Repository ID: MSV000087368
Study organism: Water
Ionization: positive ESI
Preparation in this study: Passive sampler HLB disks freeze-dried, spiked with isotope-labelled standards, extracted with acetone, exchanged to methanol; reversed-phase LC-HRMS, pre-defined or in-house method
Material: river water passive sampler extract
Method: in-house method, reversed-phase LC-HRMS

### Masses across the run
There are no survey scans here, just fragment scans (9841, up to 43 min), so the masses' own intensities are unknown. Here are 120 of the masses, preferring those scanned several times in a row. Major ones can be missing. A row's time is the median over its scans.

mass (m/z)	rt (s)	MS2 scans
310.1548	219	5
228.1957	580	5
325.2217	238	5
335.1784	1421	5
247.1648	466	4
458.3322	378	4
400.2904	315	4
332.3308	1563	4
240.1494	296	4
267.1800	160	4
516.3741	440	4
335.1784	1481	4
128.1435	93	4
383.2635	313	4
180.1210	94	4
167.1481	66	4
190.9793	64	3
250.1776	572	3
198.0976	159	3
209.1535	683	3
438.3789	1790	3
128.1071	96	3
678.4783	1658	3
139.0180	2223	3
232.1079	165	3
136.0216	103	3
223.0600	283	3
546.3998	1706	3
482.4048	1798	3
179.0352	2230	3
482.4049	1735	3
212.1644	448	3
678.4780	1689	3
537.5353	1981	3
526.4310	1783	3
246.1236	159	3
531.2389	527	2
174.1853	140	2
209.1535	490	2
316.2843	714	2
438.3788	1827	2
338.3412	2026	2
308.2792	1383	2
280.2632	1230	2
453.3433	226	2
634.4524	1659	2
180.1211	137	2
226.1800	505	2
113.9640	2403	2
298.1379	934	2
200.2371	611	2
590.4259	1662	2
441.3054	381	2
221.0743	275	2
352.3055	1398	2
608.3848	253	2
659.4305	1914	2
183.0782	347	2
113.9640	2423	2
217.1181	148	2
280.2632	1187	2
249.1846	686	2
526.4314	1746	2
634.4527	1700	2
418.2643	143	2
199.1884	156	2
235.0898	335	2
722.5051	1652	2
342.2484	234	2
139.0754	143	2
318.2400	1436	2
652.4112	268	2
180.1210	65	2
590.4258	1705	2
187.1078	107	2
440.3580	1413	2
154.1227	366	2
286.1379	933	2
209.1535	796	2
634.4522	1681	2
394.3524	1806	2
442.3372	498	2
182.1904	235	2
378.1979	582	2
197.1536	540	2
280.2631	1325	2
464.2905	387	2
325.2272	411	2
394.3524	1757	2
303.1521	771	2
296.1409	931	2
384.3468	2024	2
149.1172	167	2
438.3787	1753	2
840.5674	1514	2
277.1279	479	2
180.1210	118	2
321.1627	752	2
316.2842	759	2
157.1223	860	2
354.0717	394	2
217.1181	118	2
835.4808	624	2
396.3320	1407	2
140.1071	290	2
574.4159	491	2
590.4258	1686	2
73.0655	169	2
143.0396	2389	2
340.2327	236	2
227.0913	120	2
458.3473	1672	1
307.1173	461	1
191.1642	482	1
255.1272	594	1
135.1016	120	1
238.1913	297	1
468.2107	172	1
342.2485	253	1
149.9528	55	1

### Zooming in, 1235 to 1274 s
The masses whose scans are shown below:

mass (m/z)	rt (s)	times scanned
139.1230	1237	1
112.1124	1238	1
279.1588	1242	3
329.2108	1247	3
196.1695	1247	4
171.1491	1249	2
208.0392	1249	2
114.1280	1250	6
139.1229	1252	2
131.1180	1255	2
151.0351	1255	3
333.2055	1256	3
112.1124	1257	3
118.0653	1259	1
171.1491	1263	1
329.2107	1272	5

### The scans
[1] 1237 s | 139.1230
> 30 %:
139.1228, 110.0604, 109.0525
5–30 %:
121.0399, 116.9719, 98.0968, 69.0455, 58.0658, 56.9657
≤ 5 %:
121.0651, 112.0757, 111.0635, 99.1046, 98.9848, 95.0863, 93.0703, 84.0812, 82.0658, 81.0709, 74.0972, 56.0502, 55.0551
Low-mass fragments fit 98.0968 C6H12N+, 93.0703 C7H9+. Formula: undetermined. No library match.

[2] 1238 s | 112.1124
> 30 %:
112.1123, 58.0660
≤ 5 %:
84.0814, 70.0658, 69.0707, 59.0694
Tentative composition C7H14N+. This spectrum alone may not be enough to confirm it.
Annotated peaks: 112.1123 = precursor | 58.0660 = C3H8N+ (loss of C4H6)
Candidates for C7H14N [M]+, with the chance of each: 0.22 1,1-dimethyl-3,6-dihydro-2H-pyridin-1-ium, C[N+]1(C)CC=CCC1 | 0.78 none of these

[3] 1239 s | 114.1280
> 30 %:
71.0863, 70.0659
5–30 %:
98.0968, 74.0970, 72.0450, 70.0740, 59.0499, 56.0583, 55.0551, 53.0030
Tentative composition C7H16N+.
Annotated peaks: 98.0968 = C6H12N+ (loss of CH4) | 74.0970 = C4H12N+ (loss of C3H4) | 71.0863 = C5H11+ (loss of C2H5N) | 70.0659 = C4H8N+ (loss of C3H8) | 55.0551 = C4H7+ (loss of C3H9N)

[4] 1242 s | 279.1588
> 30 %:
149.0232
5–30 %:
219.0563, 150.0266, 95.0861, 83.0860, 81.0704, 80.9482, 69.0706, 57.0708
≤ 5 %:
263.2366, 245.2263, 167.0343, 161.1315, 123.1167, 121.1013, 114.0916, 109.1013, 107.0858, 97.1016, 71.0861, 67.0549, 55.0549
Ion C16H23O4+, likely [M+H]+ of C16H22O4; structure open. Class: Benzene and substituted derivatives.
Annotated peaks: 149.0232 = C8H5O3+ | 109.1013 = C8H13+ | 95.0861 = C7H11+ | 83.0860 = C6H11+ | 81.0704 = C6H9+ | 69.0706 = C5H9+ | 67.0549 = C5H7+ | 57.0708 = C4H9+

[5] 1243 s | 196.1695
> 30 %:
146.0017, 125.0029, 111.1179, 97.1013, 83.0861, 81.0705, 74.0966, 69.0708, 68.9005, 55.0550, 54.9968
Tentative composition C12H22NO+.
Annotated peaks: 97.1013 = C7H13+ (loss of C5H9NO) | 83.0861 = C6H11+ | 81.0705 = C6H9+ | 74.0966 = C4H12N+ | 69.0708 = C5H9+ | 55.0550 = C4H7+
Candidates for C12H21NO [M+H]+, with the chance of each: 0.07 Cornifronin A, CCCCC(C)C=C(C)C=CC(N)=O | 0.03 CCC(C)C=C(C)CCC=CC(N)=O (in silico) | 0.90 none of these

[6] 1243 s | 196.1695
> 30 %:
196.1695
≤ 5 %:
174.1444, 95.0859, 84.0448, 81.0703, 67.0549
Ion C12H22NO+, likely [M+H]+ of C12H21NO; structure open.
Annotated peaks: 196.1695 = precursor | 95.0859 = C7H11+ | 84.0448 = C4H6NO+ | 81.0703 = C6H9+ | 67.0549 = C5H7+
Candidates for C12H21NO [M+H]+, with the chance of each: 0.28 Calyxamine B, CC(=O)C=C1CC(C)(C)NC(C)(C)C1 | 0.10 N-[2-(4-methylcyclohex-3-en-1-yl)propan-2-yl]acetamide, CC(=O)NC(C)(C)C1CC=C(C)CC1 | 0.62 none of these

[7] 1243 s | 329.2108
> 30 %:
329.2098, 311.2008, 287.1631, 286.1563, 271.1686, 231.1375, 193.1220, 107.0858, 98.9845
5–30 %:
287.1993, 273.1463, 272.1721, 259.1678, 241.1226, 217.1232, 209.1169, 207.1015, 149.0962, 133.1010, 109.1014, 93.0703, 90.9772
Ion C21H29O3+, likely [M+H]+ of C21H28O3; structure open.
Annotated peaks: 329.2098 = precursor | 311.2008 = C21H27O2+ (loss of H2O) | 286.1563 = C18H22O3+• | 271.1686 = C18H23O2+ (loss of C3H6O) | 241.1226 = C16H17O2+ (loss of C5H12O) | 231.1375 = C15H19O2+ (loss of C6H10O) | 217.1232 = C14H17O2+ | 209.1169 = C12H17O3+ | 207.1015 = C12H15O3+ | 193.1220 = C12H17O2+ | 149.0962 = C10H13O+ | 133.1010 = C10H13+ | 109.1014 = C8H13+ | 107.0858 = C8H11+ | 93.0703 = C7H9+
Candidates for C21H28O3 [M+H]+, with the chance of each: 0.08 CCCCCc1cc(O)c2c(c1)OC(C)(C)C1=C2C(=O)C(C)CC1 | 0.08 CCCCCc1cc(O)c2c(c1)OC(C)(C)C1=C2CC(C)CC1=O | 0.84 none of these

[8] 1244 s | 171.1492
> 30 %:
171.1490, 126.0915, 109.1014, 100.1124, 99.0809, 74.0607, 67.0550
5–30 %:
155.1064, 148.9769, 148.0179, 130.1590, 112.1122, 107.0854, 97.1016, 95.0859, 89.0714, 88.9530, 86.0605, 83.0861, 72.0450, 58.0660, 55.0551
Ion C9H19N2O+, likely [M+H]+ of C9H18N2O; structure open.
Annotated peaks: 171.1490 = precursor | 126.0915 = C7H12NO+ (loss of C2H7N) | 112.1122 = C7H14N+ (loss of C2H5NO) | 109.1014 = C8H13+ (loss of CH6N2O) | 107.0854 = C8H11+ | 100.1124 = C6H14N+ (loss of C3H5NO) | 99.0809 = C6H11O+ (loss of C3H8N2) | 97.1016 = C7H13+ (loss of C2H6N2O) | 95.0859 = C7H11+ (loss of C2H8N2O) | 89.0714 = C3H9N2O+ (loss of C6H10) | 86.0605 = C4H8NO+ (loss of C5H11N) | 83.0861 = C6H11+ (loss of C3H8N2O) | 74.0607 = C3H8NO+ (loss of C6H11N) | 72.0450 = C3H6NO+ (loss of C6H13N) | 67.0550 = C5H7+ | 58.0660 = C3H8N+ | 55.0551 = C4H7+

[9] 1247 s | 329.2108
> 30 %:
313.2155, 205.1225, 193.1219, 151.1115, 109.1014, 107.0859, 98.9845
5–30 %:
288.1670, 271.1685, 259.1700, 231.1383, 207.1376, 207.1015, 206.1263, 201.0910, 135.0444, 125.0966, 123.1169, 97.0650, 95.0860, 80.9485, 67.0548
Ion C21H29O3+, likely [M+H]+ of C21H28O3; structure open.
Annotated peaks: 271.1685 = C18H23O2+ (loss of C3H6O) | 259.1700 = C17H23O2+ (loss of C4H6O) | 231.1383 = C15H19O2+ (loss of C6H10O) | 207.1376 = C13H19O2+ | 207.1015 = C12H15O3+ | 205.1225 = C13H17O2+ | 201.0910 = C13H13O2+ | 193.1219 = C12H17O2+ | 151.1115 = C10H15O+ | 135.0444 = C8H7O2+ | 125.0966 = C8H13O+ | 123.1169 = C9H15+ | 109.1014 = C8H13+ | 107.0859 = C8H11+ | 97.0650 = C6H9O+ | 95.0860 = C7H11+ | 67.0548 = C5H7+

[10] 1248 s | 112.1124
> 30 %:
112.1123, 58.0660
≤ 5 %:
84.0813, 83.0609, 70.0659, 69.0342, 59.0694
Tentative composition C7H14N+. This spectrum alone may not be enough to confirm it.
Annotated peaks: 112.1123 = precursor | 58.0660 = C3H8N+ (loss of C4H6)
Candidates for C7H14N [M]+, with the chance of each: 0.26 1,1-dimethyl-3,6-dihydro-2H-pyridin-1-ium, C[N+]1(C)CC=CCC1 | 0.74 none of these

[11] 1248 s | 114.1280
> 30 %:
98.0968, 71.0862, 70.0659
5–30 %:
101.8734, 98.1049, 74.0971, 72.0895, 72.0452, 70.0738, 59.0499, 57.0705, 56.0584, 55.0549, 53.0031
Tentative composition C7H16N+.
Annotated peaks: 98.0968 = C6H12N+ (loss of CH4) | 74.0971 = C4H12N+ (loss of C3H4) | 71.0862 = C5H11+ (loss of C2H5N) | 70.0659 = C4H8N+ (loss of C3H8) | 57.0705 = C4H9+ (loss of C3H7N) | 55.0549 = C4H7+ (loss of C3H9N)

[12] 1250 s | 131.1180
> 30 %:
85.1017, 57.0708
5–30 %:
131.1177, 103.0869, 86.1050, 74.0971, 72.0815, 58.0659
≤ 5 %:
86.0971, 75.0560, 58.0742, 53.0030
Ion C6H15N2O+, likely [M+H]+ of C6H14N2O; structure open.
Annotated peaks: 131.1177 = precursor | 103.0869 = C4H11N2O+ (loss of C2H4) | 75.0560 = C2H7N2O+ (loss of C4H8) | 74.0971 = C4H12N+ (loss of C2H3NO) | 72.0815 = C4H10N+ (loss of C2H5NO) | 58.0659 = C3H8N+ (loss of C3H7NO) | 57.0708 = C4H9+ (loss of C2H6N2O)
Candidates for C6H14N2O [M+H]+, with the chance of each: 0.31 N-butyl-N-ethylnitrous amide, CCCCN(CC)N=O | 0.69 none of these

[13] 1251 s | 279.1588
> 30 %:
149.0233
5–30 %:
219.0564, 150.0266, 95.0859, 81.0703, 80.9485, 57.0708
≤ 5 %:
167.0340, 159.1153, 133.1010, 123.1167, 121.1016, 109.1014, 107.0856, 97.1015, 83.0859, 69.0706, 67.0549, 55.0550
Ion C16H23O4+, likely [M+H]+ of C16H22O4; structure open.
Annotated peaks: 149.0233 = C8H5O3+ | 109.1014 = C8H13+ | 95.0859 = C7H11+ | 83.0859 = C6H11+ | 81.0703 = C6H9+ | 69.0706 = C5H9+ | 57.0708 = C4H9+

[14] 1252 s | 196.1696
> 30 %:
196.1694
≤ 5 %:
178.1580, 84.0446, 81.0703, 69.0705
Ion C12H22NO+, likely [M+H]+ of C12H21NO; structure open.
Annotated peaks: 196.1694 = precursor | 84.0446 = C4H6NO+ | 81.0703 = C6H9+ | 69.0705 = C5H9+
Candidates, with the chance of each: 0.10 12-aminododec-4-enoic acid, NCCCCCCCC=CCCC(=O)O as [M+H-H2O]+ | 0.04 2-ethenyl-6-hexyl-5,6-dihydro-4H-1,3-oxazine, C=CC1=NCCC(CCCCCC)O1 as [M+H]+ | 0.86 none of these

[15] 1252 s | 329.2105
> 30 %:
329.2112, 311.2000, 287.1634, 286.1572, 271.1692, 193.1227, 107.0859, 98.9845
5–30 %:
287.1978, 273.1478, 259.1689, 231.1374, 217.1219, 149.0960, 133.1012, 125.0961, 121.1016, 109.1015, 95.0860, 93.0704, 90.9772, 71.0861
Ion C21H29O3+, likely [M+H]+ of C21H28O3; structure open.
Annotated peaks: 329.2112 = precursor | 311.2000 = C21H27O2+ (loss of H2O) | 287.1634 = C18H23O3+ (loss of C3H6) | 286.1572 = C18H22O3+• | 273.1478 = C17H21O3+ (loss of C4H8) | 271.1692 = C18H23O2+ (loss of C3H6O) | 259.1689 = C17H23O2+ (loss of C4H6O) | 231.1374 = C15H19O2+ (loss of C6H10O) | 217.1219 = C14H17O2+ | 193.1227 = C12H17O2+ | 149.0960 = C10H13O+ | 133.1012 = C10H13+ | 125.0961 = C8H13O+ | 121.1016 = C9H13+ | 109.1015 = C8H13+ | 107.0859 = C8H11+ | 95.0860 = C7H11+ | 93.0704 = C7H9+ | 71.0861 = C5H11+
Candidates for C21H28O3 [M+H]+, with the chance of each: 0.08 CCCCCc1cc(O)c2c(c1)OC(C)(C)C1=C2C(=O)C(C)CC1 | 0.08 CCCCCc1cc(O)c2c(c1)OC(C)(C)C1=C2CC(C)CC1=O | 0.84 none of these

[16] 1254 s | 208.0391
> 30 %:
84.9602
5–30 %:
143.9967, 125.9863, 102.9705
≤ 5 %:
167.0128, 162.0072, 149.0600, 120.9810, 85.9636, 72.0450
Probably not a sample metabolite as such: calcium adduct ion, CaC7H10N3O2+.

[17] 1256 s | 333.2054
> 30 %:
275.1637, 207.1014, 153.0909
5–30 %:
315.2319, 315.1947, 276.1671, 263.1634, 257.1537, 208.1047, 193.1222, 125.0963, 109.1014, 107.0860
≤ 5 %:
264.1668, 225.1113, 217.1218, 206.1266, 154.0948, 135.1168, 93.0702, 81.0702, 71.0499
[M+H]+ of C20H28O4; a weak lead is Cannabichromanon, CCCCCc1cc(O)c2c(c1)OC(C)(C)C(CCC(C)=O)C2=O or something close to it.
Annotated peaks: 315.1947 = C20H27O3+ (loss of H2O) | 275.1637 = C17H23O3+ (loss of C3H6O) | 263.1634 = C16H23O3+ (loss of C4H6O) | 257.1537 = C17H21O2+ (loss of C3H8O2) | 207.1014 = C12H15O3+ | 193.1222 = C12H17O2+ | 153.0909 = C9H13O2+ | 125.0963 = C8H13O+ | 109.1014 = C8H13+ | 107.0860 = C8H11+
Candidates for C20H28O4 [M+H]+, with the chance of each: 0.47 Cannabichromanon, CCCCCc1cc(O)c2c(c1)OC(C)(C)C(CCC(C)=O)C2=O | 0.53 none of these

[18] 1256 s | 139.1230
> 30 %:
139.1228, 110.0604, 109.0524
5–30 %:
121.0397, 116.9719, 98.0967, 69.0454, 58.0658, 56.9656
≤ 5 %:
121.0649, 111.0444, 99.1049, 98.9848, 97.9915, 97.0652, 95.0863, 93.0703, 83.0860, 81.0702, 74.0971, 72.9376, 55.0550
Tentative composition C8H15N2+. This spectrum alone may not be enough to confirm it.

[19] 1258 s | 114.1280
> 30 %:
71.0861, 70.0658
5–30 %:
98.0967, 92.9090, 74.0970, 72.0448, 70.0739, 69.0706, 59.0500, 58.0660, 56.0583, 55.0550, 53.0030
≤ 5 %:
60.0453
Tentative composition C7H16N+.
Annotated peaks: 98.0967 = C6H12N+ (loss of CH4) | 74.0970 = C4H12N+ (loss of C3H4) | 71.0861 = C5H11+ (loss of C2H5N) | 70.0658 = C4H8N+ (loss of C3H8) | 69.0706 = C5H9+ (loss of C2H7N) | 58.0660 = C3H8N+ (loss of C4H8) | 55.0550 = C4H7+ (loss of C3H9N)

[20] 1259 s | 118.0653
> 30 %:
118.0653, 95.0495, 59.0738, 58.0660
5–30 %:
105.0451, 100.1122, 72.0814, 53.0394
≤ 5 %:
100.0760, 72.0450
Tentative composition C8H8N+. This spectrum alone may not be enough to confirm it.

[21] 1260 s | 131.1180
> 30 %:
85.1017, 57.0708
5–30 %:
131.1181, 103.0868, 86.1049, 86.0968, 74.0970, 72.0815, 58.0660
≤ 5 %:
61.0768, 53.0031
Ion C6H15N2O+, likely [M+H]+ of C6H14N2O; structure open.
Annotated peaks: 131.1181 = precursor | 103.0868 = C4H11N2O+ (loss of C2H4) | 86.0968 = C5H12N+ (loss of CH3NO) | 74.0970 = C4H12N+ (loss of C2H3NO) | 72.0815 = C4H10N+ (loss of C2H5NO) | 58.0660 = C3H8N+ (loss of C3H7NO) | 57.0708 = C4H9+ (loss of C2H6N2O)
Candidates for C6H14N2O [M+H]+, with the chance of each: 0.31 N-butyl-N-ethylnitrous amide, CCCCN(CC)N=O | 0.69 none of these

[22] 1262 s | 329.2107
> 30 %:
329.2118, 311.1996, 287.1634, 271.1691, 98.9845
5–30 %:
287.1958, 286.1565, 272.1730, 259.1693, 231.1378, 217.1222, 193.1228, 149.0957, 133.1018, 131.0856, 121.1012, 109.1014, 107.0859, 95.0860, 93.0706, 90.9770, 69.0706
Ion C21H29O3+, likely [M+H]+ of C21H28O3; structure open.
Annotated peaks: 329.2118 = precursor | 287.1634 = C18H23O3+ (loss of C3H6) | 286.1565 = C18H22O3+• | 271.1691 = C18H23O2+ (loss of C3H6O) | 259.1693 = C17H23O2+ (loss of C4H6O) | 231.1378 = C15H19O2+ (loss of C6H10O) | 217.1222 = C14H17O2+ | 193.1228 = C12H17O2+ | 149.0957 = C10H13O+ | 133.1018 = C10H13+ | 131.0856 = C10H11+ | 121.1012 = C9H13+ | 109.1014 = C8H13+ | 107.0859 = C8H11+ | 95.0860 = C7H11+ | 93.0706 = C7H9+ | 69.0706 = C5H9+
Candidates for C21H28O3 [M+H]+, with the chance of each: 0.08 CCCCCc1cc(O)c2c(c1)OC(C)(C)C1=C2C(=O)C(C)CC1 | 0.08 CCCCCc1cc(O)c2c(c1)OC(C)(C)C1=C2CC(C)CC1=O | 0.84 none of these

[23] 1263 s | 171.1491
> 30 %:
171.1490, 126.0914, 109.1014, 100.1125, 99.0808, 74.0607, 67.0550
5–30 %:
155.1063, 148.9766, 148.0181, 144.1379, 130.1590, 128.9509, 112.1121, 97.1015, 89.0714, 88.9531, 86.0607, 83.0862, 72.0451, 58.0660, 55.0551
Ion C9H19N2O+, likely [M+H]+ of C9H18N2O; structure open.
Annotated peaks: 171.1490 = precursor | 144.1379 = C8H18NO+ (loss of HCN) | 126.0914 = C7H12NO+ (loss of C2H7N) | 112.1121 = C7H14N+ (loss of C2H5NO) | 109.1014 = C8H13+ (loss of CH6N2O) | 100.1125 = C6H14N+ (loss of C3H5NO) | 99.0808 = C6H11O+ (loss of C3H8N2) | 97.1015 = C7H13+ (loss of C2H6N2O) | 89.0714 = C3H9N2O+ (loss of C6H10) | 86.0607 = C4H8NO+ (loss of C5H11N) | 83.0862 = C6H11+ (loss of C3H8N2O) | 74.0607 = C3H8NO+ (loss of C6H11N) | 72.0451 = C3H6NO+ (loss of C6H13N) | 67.0550 = C5H7+ | 58.0660 = C3H8N+ | 55.0551 = C4H7+

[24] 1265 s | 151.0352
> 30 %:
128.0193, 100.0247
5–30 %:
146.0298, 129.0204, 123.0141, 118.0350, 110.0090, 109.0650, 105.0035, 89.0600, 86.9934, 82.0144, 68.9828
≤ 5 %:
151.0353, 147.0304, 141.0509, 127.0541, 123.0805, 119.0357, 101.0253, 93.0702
Probably not a sample metabolite as such: magnesium adduct ion, MgC5H7N2O2+.

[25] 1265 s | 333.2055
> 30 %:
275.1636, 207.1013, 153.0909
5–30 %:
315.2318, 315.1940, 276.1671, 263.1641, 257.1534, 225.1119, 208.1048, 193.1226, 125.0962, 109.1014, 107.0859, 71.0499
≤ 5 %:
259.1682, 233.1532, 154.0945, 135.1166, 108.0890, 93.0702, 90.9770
[M+H]+ of C20H28O4; a weak lead is Cannabichromanon, CCCCCc1cc(O)c2c(c1)OC(C)(C)C(CCC(C)=O)C2=O or something close to it.
Annotated peaks: 275.1636 = C17H23O3+ (loss of C3H6O) | 263.1641 = C16H23O3+ (loss of C4H6O) | 257.1534 = C17H21O2+ (loss of C3H8O2) | 225.1119 = C12H17O4+ | 207.1013 = C12H15O3+ | 193.1226 = C12H17O2+ | 153.0909 = C9H13O2+ | 125.0962 = C8H13O+ | 109.1014 = C8H13+ | 107.0859 = C8H11+ | 71.0499 = C4H7O+
Candidates for C20H28O4 [M+H]+, with the chance of each: 0.47 Cannabichromanon, CCCCCc1cc(O)c2c(c1)OC(C)(C)C(CCC(C)=O)C2=O | 0.53 none of these

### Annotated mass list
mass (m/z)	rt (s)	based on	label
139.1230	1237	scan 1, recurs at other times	unknown (perhaps background, or a peak's tail)
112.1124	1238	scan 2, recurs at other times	tentatively C7H14N+ (perhaps background, or a peak's tail)
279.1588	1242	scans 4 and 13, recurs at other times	probably C16H22O4 [M+H]+ (perhaps background, or a peak's tail)
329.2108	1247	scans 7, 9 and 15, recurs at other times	probably C21H28O3 [M+H]+ (perhaps background, or a peak's tail)
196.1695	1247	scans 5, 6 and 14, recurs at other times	probably C12H21NO [M+H]+ (perhaps background, or a peak's tail)
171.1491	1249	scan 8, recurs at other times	probably C9H18N2O [M+H]+ (perhaps background, or a peak's tail)
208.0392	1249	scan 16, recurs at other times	probably a calcium adduct ion (perhaps background, or a peak's tail)
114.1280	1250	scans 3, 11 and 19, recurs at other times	tentatively C7H16N+ (perhaps background, or a peak's tail)
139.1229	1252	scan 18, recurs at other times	tentatively C8H15N2+ (perhaps background, or a peak's tail)
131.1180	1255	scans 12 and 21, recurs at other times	probably C6H14N2O [M+H]+ (perhaps background, or a peak's tail)
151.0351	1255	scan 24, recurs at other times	probably a magnesium adduct ion (perhaps background, or a peak's tail)
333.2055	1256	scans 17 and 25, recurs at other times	tentatively Cannabichromanon or an isomer, C20H28O4 [M+H]+ (perhaps background, or a peak's tail)
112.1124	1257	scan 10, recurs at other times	tentatively C7H14N+ (perhaps background, or a peak's tail)
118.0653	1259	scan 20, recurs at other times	tentatively C8H8N+ (perhaps background, or a peak's tail)
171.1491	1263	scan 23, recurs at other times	probably C9H18N2O [M+H]+ (perhaps background, or a peak's tail)
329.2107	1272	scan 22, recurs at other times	probably C21H28O3 [M+H]+ (perhaps background, or a peak's tail)